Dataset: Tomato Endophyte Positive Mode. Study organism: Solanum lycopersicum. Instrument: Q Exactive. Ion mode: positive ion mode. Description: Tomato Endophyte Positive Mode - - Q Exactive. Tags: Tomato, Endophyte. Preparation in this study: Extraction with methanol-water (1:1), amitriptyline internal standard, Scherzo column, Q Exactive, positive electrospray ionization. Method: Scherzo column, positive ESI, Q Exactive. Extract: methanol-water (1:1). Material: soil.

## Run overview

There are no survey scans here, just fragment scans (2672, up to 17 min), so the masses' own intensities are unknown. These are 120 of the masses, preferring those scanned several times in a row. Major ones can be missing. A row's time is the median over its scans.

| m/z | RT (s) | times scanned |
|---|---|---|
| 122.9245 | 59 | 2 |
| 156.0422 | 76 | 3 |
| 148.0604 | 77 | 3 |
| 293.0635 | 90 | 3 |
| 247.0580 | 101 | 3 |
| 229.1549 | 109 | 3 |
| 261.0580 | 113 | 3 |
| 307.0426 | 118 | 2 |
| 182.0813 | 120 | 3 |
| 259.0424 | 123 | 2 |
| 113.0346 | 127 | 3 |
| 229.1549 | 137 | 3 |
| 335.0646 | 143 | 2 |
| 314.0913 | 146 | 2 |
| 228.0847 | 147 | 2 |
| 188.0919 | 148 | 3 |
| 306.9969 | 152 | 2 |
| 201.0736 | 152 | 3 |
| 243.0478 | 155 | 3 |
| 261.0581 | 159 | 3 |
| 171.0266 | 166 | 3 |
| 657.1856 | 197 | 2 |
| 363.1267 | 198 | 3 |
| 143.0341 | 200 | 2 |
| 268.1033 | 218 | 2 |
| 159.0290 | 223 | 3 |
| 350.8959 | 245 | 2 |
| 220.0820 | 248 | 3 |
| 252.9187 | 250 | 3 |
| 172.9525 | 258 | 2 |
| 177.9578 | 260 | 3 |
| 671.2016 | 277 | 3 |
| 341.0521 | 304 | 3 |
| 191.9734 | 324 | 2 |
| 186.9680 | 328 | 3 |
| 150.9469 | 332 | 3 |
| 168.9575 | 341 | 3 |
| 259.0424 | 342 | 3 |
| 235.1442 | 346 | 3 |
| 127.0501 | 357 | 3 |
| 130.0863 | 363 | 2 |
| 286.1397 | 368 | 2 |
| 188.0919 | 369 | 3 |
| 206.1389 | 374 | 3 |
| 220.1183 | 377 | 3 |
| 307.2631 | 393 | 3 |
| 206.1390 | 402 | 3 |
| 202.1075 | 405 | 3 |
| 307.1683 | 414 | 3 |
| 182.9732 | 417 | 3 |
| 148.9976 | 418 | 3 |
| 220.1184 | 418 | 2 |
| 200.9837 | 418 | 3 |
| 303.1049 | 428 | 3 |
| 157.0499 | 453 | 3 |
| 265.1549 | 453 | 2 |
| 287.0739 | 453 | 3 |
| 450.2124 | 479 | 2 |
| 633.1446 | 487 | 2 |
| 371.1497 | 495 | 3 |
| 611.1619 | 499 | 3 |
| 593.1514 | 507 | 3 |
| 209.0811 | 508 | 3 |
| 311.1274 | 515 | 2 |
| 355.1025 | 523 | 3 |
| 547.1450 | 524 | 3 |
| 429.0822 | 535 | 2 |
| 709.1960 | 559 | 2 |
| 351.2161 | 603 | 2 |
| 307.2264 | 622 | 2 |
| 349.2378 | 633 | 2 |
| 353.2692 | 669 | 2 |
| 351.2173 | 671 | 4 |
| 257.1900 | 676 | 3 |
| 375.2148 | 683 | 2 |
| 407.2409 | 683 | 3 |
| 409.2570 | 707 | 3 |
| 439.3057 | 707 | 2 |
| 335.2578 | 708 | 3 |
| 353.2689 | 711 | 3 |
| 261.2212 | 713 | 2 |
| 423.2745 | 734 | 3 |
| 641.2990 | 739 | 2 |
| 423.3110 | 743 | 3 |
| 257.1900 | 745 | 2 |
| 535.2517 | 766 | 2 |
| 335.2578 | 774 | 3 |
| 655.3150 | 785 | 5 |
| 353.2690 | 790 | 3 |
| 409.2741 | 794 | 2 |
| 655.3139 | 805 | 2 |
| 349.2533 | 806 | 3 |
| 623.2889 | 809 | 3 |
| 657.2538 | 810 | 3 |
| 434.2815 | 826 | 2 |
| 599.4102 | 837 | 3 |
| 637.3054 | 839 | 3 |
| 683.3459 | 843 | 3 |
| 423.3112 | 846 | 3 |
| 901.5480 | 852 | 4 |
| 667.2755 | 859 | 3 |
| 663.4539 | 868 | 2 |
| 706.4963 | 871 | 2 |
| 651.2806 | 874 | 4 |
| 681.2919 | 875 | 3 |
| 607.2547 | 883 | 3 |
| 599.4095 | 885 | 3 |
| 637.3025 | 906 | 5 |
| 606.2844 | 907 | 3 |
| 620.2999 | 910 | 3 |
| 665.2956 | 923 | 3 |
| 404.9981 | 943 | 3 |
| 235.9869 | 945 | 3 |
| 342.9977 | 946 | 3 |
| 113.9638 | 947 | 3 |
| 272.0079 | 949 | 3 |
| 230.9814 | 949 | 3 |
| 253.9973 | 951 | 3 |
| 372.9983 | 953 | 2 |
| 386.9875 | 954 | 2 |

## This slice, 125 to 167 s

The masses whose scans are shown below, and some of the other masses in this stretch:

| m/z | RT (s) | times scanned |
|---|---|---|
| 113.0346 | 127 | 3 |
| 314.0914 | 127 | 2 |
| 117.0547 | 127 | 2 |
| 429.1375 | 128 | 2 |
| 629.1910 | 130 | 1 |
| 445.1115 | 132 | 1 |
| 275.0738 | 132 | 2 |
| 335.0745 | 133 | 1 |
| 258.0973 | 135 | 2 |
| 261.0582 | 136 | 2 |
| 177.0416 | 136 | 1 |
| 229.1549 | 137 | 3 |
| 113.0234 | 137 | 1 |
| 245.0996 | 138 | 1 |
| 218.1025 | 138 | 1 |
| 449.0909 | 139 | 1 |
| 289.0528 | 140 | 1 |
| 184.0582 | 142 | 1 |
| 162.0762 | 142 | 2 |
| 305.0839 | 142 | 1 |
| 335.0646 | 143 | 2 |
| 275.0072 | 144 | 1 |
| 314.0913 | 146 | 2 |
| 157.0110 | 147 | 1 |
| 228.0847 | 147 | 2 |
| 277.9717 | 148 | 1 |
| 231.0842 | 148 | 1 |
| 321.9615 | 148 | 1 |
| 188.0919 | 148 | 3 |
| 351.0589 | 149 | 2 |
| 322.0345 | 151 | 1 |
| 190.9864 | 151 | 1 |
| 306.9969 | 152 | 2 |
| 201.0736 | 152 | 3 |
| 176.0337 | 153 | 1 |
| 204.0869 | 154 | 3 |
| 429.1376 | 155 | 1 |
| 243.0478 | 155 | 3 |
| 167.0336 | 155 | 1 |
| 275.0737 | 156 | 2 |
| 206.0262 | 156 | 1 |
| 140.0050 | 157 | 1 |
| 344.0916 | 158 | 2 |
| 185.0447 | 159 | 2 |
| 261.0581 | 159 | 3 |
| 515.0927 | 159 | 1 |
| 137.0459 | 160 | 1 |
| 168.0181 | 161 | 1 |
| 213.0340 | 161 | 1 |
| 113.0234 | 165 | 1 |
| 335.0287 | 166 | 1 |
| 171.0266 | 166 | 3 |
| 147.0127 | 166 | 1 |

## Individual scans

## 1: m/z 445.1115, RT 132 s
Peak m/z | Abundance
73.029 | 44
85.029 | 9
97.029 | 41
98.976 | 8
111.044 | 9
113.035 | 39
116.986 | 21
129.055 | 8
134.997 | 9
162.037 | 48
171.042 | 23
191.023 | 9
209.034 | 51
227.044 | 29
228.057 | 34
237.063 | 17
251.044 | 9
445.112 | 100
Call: By mass alone: 129.055 C6H9O3+, 113.035 C4H5N2O2+, 111.044 C6H7O2+, 97.029 C5H5O2+, 85.029 C4H5O2+, 73.029 C3H5O2+.

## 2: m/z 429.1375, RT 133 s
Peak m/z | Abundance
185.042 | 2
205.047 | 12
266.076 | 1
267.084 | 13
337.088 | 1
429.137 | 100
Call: Tentatively COc1cc(C(O)C(O)CO)cc(OC)c1OC1OC(CO)C(O)C(O)C1O or a related isomer (C17H26O11, [M+Na]+). Likely class: Organooxygen compounds.
Fragment ions: m/z 185.042 C6H10NaO5+; m/z 205.047 C9H10NaO4+; m/z 266.076 C11H15NaO6+•; m/z 267.084 C11H16NaO6+; m/z 429.137 C17H26NaO11+ precursor

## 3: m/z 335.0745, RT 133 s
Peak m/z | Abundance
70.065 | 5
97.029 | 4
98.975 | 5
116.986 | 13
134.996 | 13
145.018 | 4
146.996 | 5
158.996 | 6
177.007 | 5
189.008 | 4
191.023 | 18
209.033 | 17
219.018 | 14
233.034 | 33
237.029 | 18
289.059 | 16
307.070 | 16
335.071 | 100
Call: Likely metal adduct ion.

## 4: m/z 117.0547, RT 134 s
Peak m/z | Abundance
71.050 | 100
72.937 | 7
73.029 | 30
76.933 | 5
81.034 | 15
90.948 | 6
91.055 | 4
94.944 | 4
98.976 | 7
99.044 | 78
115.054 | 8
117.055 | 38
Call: Ion C5H9O3+, likely [M+H]+ of C5H8O3; structure open.
Fragment ions: m/z 71.050 C4H7O+ (loss of CH2O2); m/z 73.029 C3H5O2+ (loss of C2H4O); m/z 81.034 C5H5O+ (loss of 2 H2O); m/z 99.044 C5H7O2+ (loss of H2O); m/z 117.055 C5H9O3+ precursor

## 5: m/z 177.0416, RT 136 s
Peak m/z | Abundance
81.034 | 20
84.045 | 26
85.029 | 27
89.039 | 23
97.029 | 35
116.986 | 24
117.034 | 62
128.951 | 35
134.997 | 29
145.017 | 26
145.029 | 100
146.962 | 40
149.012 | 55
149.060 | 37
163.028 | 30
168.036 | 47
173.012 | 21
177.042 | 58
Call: Reads as calcium adduct ion (CaC3H11N3O3+).

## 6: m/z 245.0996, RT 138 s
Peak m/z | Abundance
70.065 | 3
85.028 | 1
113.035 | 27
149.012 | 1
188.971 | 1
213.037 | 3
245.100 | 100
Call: Candidate ion formulas, none certain: C7H13N6O4+, score 0.31. By mass alone: 113.035 C4H5N2O2+, 70.065 C4H8N+.

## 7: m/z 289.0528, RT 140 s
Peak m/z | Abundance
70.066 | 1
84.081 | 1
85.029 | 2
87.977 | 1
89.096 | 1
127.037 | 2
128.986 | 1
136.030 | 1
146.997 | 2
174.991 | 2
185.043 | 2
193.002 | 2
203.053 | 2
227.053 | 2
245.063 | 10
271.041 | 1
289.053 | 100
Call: Precursor loses CO2 to 245.063, C3H2O3 to 203.053. By mass alone: 85.029 C4H5O2+, 84.081 C5H10N+, 70.066 C4H8N+.

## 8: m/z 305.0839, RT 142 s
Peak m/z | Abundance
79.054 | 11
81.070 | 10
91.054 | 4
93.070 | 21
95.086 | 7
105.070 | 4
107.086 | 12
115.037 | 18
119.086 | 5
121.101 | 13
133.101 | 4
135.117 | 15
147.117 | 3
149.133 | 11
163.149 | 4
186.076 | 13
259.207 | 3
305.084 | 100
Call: Ion C10H18NaO9+, likely [M+Na]+ of C10H18O9; structure open. A better scan would help confirm this.
Fragment ions: m/z 79.054 C6H7+; m/z 81.070 C6H9+; m/z 91.054 C7H7+; m/z 93.070 C7H9+; m/z 95.086 C7H11+; m/z 105.070 C8H9+; m/z 107.086 C8H11+; m/z 115.037 C3H8NaO3+; m/z 119.086 C9H11+; m/z 305.084 C10H18NaO9+ precursor

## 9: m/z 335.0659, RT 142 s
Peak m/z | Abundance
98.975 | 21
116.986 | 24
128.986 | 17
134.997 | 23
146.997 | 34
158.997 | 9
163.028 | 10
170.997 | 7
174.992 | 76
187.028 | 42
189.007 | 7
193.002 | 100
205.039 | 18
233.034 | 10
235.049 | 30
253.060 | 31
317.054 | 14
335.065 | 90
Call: Likely metal adduct ion.

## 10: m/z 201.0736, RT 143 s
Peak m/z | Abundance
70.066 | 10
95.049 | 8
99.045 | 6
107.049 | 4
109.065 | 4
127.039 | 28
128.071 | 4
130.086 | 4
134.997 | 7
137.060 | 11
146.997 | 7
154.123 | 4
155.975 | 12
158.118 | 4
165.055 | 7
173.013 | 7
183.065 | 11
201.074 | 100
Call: By mass alone: 128.071 C6H10NO2+, 127.039 C6H7O3+, 70.066 C4H8N+. Commonly read as 70.066 (proline immonium), though other structures fit.

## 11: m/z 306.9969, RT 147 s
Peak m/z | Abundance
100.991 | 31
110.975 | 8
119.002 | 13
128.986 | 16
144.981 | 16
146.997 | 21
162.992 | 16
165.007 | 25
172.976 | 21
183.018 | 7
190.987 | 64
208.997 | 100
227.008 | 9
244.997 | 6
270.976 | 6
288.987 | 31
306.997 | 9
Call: Reads as calcium adduct ion (CaC8H11O10+).

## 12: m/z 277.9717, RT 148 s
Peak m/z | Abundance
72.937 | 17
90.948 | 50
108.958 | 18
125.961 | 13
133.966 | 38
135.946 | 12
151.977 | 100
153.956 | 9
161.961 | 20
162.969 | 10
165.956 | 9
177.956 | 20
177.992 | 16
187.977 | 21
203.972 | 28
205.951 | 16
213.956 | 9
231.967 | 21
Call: Likely inorganic or metal-containing ion.

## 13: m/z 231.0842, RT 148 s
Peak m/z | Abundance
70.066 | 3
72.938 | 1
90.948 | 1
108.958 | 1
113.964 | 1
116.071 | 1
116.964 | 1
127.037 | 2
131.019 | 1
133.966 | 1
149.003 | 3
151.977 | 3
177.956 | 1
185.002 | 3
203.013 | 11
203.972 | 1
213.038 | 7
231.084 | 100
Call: By mass alone: 70.066 C4H8N+. Commonly read as 70.066 (proline immonium), though other structures fit.

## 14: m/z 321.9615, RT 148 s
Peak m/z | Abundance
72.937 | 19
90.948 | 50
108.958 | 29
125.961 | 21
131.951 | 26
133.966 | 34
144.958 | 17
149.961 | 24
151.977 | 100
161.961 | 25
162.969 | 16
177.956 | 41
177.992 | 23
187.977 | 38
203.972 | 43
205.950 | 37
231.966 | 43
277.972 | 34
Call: Likely inorganic or metal-containing ion.

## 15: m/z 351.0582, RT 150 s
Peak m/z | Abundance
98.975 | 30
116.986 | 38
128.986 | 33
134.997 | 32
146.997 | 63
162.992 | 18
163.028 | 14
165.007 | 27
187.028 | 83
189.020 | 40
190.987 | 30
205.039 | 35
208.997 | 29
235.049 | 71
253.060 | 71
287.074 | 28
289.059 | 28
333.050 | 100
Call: Candidate ion formulas, none certain: C14H15N4O3S2+, score 0.59. If right, neutral C14H14N4O3S2, [M+H]+. Under C14H15N4O3S2+: fragments: 333.050 C14H13N4O2S2+, 289.059 C13H13N4S2+, 205.039 C5H9N4O3S+, 187.028 C5H7N4O2S+.

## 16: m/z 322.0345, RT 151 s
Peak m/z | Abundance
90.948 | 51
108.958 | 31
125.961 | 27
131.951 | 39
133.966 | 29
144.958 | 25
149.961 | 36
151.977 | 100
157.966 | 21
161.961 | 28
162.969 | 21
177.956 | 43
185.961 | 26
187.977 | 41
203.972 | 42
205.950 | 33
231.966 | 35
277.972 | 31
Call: Likely inorganic or metal-containing ion.

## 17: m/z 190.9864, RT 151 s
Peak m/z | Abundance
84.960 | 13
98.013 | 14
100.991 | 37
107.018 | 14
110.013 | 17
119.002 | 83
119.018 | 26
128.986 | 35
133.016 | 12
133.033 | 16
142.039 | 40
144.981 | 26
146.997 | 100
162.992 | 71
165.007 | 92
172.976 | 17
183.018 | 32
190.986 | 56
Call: Reads as calcium adduct ion (CaC4H7O6+).

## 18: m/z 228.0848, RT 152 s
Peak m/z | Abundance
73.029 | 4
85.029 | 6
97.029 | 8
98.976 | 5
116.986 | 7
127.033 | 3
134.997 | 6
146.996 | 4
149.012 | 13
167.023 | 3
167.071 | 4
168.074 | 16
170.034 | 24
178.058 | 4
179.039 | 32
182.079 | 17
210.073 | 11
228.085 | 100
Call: Ion formula probably C8H15NNaO5+. A better scan would help confirm this.

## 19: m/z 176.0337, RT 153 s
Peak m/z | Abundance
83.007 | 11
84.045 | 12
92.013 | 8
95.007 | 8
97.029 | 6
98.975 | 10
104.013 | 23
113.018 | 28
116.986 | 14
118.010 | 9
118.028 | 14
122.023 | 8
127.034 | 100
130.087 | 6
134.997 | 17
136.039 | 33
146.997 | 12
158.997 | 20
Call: By mass alone: 97.029 C5H5O2+, 84.045 C4H6NO+.

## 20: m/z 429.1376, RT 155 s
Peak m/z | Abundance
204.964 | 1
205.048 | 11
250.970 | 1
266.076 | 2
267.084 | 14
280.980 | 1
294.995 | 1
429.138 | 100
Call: Tentatively COc1cc(C(O)C(O)CO)cc(OC)c1OC1OC(CO)C(O)C(O)C1O or a related isomer (C17H26O11, [M+Na]+).
Fragment ions: m/z 205.048 C9H10NaO4+; m/z 266.076 C11H15NaO6+•; m/z 267.084 C11H16NaO6+; m/z 429.138 C17H26NaO11+ precursor

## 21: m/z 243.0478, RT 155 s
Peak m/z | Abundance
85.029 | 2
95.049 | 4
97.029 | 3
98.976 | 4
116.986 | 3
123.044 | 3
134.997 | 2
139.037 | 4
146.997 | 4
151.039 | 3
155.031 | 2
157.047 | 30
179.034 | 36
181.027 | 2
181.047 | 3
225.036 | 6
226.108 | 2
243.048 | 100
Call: Ion formula probably C8H12NaO7+.
Fragment ions: m/z 85.029 C4H5O2+; m/z 95.049 C6H7O+; m/z 97.029 C5H5O2+; m/z 123.044 C7H7O2+; m/z 139.037 C5H8NaO3+; m/z 151.039 C8H7O3+; m/z 155.031 C5H8NaO4+ (loss of C3H4O3); m/z 157.047 C5H10NaO4+ (loss of C3H2O3); m/z 181.047 C7H10NaO4+ (loss of CH2O3); m/z 225.036 C8H10NaO6+ (loss of H2O); m/z 243.048 C8H12NaO7+ precursor

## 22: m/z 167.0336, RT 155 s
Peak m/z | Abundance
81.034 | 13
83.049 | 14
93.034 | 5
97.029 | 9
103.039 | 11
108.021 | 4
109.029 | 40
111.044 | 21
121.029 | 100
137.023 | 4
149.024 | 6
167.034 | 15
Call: Ion formula C8H7O4+; adduct and structure open.
Fragment ions: m/z 81.034 C5H5O+ (loss of C3H2O3); m/z 83.049 C5H7O+ (loss of C3O3); m/z 93.034 C6H5O+ (loss of C2H2O3); m/z 97.029 C5H5O2+ (loss of C3H2O2); m/z 109.029 C6H5O2+ (loss of C2H2O2); m/z 111.044 C6H7O2+ (loss of C2O2); m/z 121.029 C7H5O2+ (loss of CH2O2); m/z 137.023 C7H5O3+ (loss of CH2O); m/z 149.024 C8H5O3+ (loss of H2O); m/z 167.034 C8H7O4+ precursor

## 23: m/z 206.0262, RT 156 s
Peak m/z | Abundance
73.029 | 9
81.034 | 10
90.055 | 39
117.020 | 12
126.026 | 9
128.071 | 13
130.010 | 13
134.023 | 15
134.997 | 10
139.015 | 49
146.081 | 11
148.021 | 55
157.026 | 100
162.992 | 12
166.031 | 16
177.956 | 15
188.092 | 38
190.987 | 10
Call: By mass alone: 81.034 C5H5O+.

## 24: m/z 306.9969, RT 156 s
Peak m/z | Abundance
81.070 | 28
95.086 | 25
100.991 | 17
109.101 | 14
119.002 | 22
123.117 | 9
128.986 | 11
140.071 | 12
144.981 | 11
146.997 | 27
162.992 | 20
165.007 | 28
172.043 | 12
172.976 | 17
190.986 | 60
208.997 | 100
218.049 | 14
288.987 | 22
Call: Likely metal adduct ion.

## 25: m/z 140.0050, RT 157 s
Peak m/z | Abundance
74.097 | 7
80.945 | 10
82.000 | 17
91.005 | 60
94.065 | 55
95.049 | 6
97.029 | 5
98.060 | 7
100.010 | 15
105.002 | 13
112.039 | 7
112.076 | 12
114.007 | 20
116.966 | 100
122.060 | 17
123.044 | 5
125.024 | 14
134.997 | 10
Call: Unassigned.

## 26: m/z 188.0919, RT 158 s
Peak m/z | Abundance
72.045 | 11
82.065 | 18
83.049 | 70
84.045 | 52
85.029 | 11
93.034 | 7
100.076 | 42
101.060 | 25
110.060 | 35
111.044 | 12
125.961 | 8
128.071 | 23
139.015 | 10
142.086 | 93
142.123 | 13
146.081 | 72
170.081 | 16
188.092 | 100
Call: Ion formula C8H14NO4+; adduct and structure open.
Fragment ions: m/z 72.045 C3H6NO+; m/z 82.065 C5H8N+; m/z 83.049 C5H7O+; m/z 84.045 C4H6NO+; m/z 85.029 C4H5O2+; m/z 93.034 C6H5O+; m/z 100.076 C5H10NO+ (loss of C3H4O3); m/z 101.060 C5H9O2+ (loss of C3H5NO2); m/z 110.060 C6H8NO+ (loss of C2H6O3); m/z 111.044 C6H7O2+ (loss of C2H7NO2); m/z 128.071 C6H10NO2+ (loss of C2H4O2); m/z 142.086 C7H12NO2+ (loss of CH2O2); m/z 146.081 C6H12NO3+ (loss of C2H2O); m/z 170.081 C8H12NO3+ (loss of H2O); m/z 188.092 C8H14NO4+ precursor

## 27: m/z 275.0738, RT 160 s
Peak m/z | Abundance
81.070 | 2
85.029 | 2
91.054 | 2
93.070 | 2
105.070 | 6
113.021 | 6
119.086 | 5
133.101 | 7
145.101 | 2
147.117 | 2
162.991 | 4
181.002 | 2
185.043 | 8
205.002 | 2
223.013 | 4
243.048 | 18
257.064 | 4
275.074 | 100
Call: Ion C9H16NaO8+, likely [M+Na]+ of C9H16O8; structure open. A better scan would help confirm this.
Fragment ions: m/z 81.070 C6H9+; m/z 85.029 C4H5O2+; m/z 91.054 C7H7+; m/z 93.070 C7H9+; m/z 105.070 C8H9+; m/z 113.021 C3H6NaO3+; m/z 185.043 C6H10NaO5+ (loss of C3H6O3); m/z 243.048 C8H12NaO7+ (loss of CH4O); m/z 257.064 C9H14NaO7+ (loss of H2O); m/z 275.074 C9H16NaO8+ precursor

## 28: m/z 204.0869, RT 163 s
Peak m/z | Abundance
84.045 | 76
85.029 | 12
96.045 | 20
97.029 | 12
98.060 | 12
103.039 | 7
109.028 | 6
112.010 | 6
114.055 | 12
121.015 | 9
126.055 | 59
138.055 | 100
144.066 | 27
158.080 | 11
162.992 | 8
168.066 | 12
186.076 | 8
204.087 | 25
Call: Likely N-acetylglucosamine, CC(=O)NC1C(O)OC(CO)C(O)C1O or a close isomer (C8H15NO6, [M+H-H2O]+). Likely class: Organooxygen compounds.
Fragment ions: m/z 84.045 C4H6NO+; m/z 85.029 C4H5O2+; m/z 96.045 C5H6NO+; m/z 97.029 C5H5O2+; m/z 98.060 C5H8NO+; m/z 103.039 C4H7O3+; m/z 109.028 C6H5O2+; m/z 114.055 C5H8NO2+ (loss of C3H6O3); m/z 126.055 C6H8NO2+ (loss of C2H6O3); m/z 138.055 C7H8NO2+; m/z 144.066 C6H10NO3+ (loss of C2H4O2); m/z 168.066 C8H10NO3+ (loss of 2 H2O); m/z 186.076 C8H12NO4+ (loss of H2O); m/z 204.087 C8H14NO5+ precursor
Chance of each structure for C8H15NO6 [M+H-H2O]+: N-acetylglucosamine, CC(=O)NC1C(O)OC(CO)C(O)C1O: 0.44; N-Acetyl-D-Mannosamine, CC(=O)NC(C=O)C(O)C(O)C(O)CO: 0.05; other: 0.51

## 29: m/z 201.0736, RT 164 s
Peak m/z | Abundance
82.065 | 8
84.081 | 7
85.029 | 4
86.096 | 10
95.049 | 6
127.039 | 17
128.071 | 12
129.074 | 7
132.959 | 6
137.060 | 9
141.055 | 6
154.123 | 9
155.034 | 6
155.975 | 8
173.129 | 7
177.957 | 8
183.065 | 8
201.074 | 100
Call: By mass alone: 128.071 C6H10NO2+, 127.039 C6H7O3+, 82.065 C5H8N+.

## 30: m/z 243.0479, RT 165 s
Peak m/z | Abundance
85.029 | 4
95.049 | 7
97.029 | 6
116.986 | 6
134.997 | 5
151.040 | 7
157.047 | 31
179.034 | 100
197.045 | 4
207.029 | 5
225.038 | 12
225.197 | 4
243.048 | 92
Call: Ion formula probably C8H12NaO7+.

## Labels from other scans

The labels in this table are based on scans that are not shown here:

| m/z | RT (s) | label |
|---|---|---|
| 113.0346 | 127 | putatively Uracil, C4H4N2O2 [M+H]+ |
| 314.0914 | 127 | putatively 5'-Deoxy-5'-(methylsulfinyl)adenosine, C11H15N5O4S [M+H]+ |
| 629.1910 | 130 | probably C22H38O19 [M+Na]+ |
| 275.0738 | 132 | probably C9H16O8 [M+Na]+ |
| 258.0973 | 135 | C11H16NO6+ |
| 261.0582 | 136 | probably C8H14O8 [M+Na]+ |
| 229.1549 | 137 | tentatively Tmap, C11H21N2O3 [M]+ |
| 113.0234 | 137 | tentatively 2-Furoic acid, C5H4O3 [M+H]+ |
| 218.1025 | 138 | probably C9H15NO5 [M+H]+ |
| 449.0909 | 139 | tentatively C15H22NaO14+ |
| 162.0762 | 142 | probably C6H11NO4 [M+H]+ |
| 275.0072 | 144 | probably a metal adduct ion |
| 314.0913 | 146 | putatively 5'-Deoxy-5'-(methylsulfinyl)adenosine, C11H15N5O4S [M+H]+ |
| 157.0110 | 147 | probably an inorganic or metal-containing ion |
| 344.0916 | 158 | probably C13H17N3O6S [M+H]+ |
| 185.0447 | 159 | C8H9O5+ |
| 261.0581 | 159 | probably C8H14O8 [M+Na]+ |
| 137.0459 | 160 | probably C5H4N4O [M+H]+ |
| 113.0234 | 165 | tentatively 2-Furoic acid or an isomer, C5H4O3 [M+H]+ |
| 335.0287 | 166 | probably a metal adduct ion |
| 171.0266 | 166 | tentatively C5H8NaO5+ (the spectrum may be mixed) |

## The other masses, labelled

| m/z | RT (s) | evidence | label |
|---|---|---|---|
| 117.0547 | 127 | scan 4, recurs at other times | probably C5H8O3 [M+H]+ (perhaps background, or a peak's tail) |
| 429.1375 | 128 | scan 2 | tentatively COc1cc(C(O)C(O)CO)cc(OC)c1OC1OC(CO)C(O)C(O)C1O or an isomer, C17H26O11 [M+Na]+ |
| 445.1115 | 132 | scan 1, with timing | probably [M+K]+ of the molecule that gives 429.1375 (C17H26O11) |
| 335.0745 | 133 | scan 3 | probably a metal adduct ion |
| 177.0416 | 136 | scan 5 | probably a calcium adduct ion |
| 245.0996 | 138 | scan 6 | unlabelled |
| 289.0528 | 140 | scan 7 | unlabelled |
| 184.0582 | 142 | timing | probably [M+Na]+ of the molecule that gives 162.0762 (C6H11NO4) |
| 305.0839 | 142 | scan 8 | probably C10H18O9 [M+Na]+ |
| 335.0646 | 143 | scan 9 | probably a metal adduct ion |
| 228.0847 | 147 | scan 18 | tentatively C8H15NNaO5+ |
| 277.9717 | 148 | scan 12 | probably an inorganic or metal-containing ion |
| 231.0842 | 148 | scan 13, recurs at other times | unlabelled (perhaps background, or a peak's tail) |
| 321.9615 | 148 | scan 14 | probably an inorganic or metal-containing ion |
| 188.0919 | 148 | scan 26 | C8H14NO4+ |
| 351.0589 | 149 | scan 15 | unlabelled |
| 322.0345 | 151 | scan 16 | probably an inorganic or metal-containing ion |
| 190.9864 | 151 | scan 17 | probably a calcium adduct ion |
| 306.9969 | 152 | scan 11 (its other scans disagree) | probably a calcium adduct ion |
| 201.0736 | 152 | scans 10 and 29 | unlabelled |
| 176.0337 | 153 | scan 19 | unlabelled |
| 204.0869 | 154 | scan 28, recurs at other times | likely N-acetylglucosamine or an isomer, C8H15NO6 [M+H-H2O]+ (perhaps background, or a peak's tail) |
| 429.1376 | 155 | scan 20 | tentatively COc1cc(C(O)C(O)CO)cc(OC)c1OC1OC(CO)C(O)C(O)C1O or an isomer, C17H26O11 [M+Na]+ |
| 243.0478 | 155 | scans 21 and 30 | tentatively C8H12NaO7+ |
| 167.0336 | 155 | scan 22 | C8H7O4+ |
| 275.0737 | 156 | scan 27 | probably C9H16O8 [M+Na]+ |
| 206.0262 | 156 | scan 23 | unlabelled |
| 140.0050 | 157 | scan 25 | unlabelled |
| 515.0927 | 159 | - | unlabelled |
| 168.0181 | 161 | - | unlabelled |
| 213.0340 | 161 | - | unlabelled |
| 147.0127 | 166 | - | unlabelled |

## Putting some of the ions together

- At 128 s, 2 masses probably come from one molecule, tentatively COc1cc(C(O)C(O)CO)cc(OC)c1OC1OC(CO)C(O)C(O)C1O or an isomer (C17H26O11): 429.1375 [M+Na]+ and 445.1115 [M+K]+.
- At 142 s, 2 masses probably come from one molecule, C6H11NO4: 162.0762 [M+H]+ and 184.0582 [M+Na]+.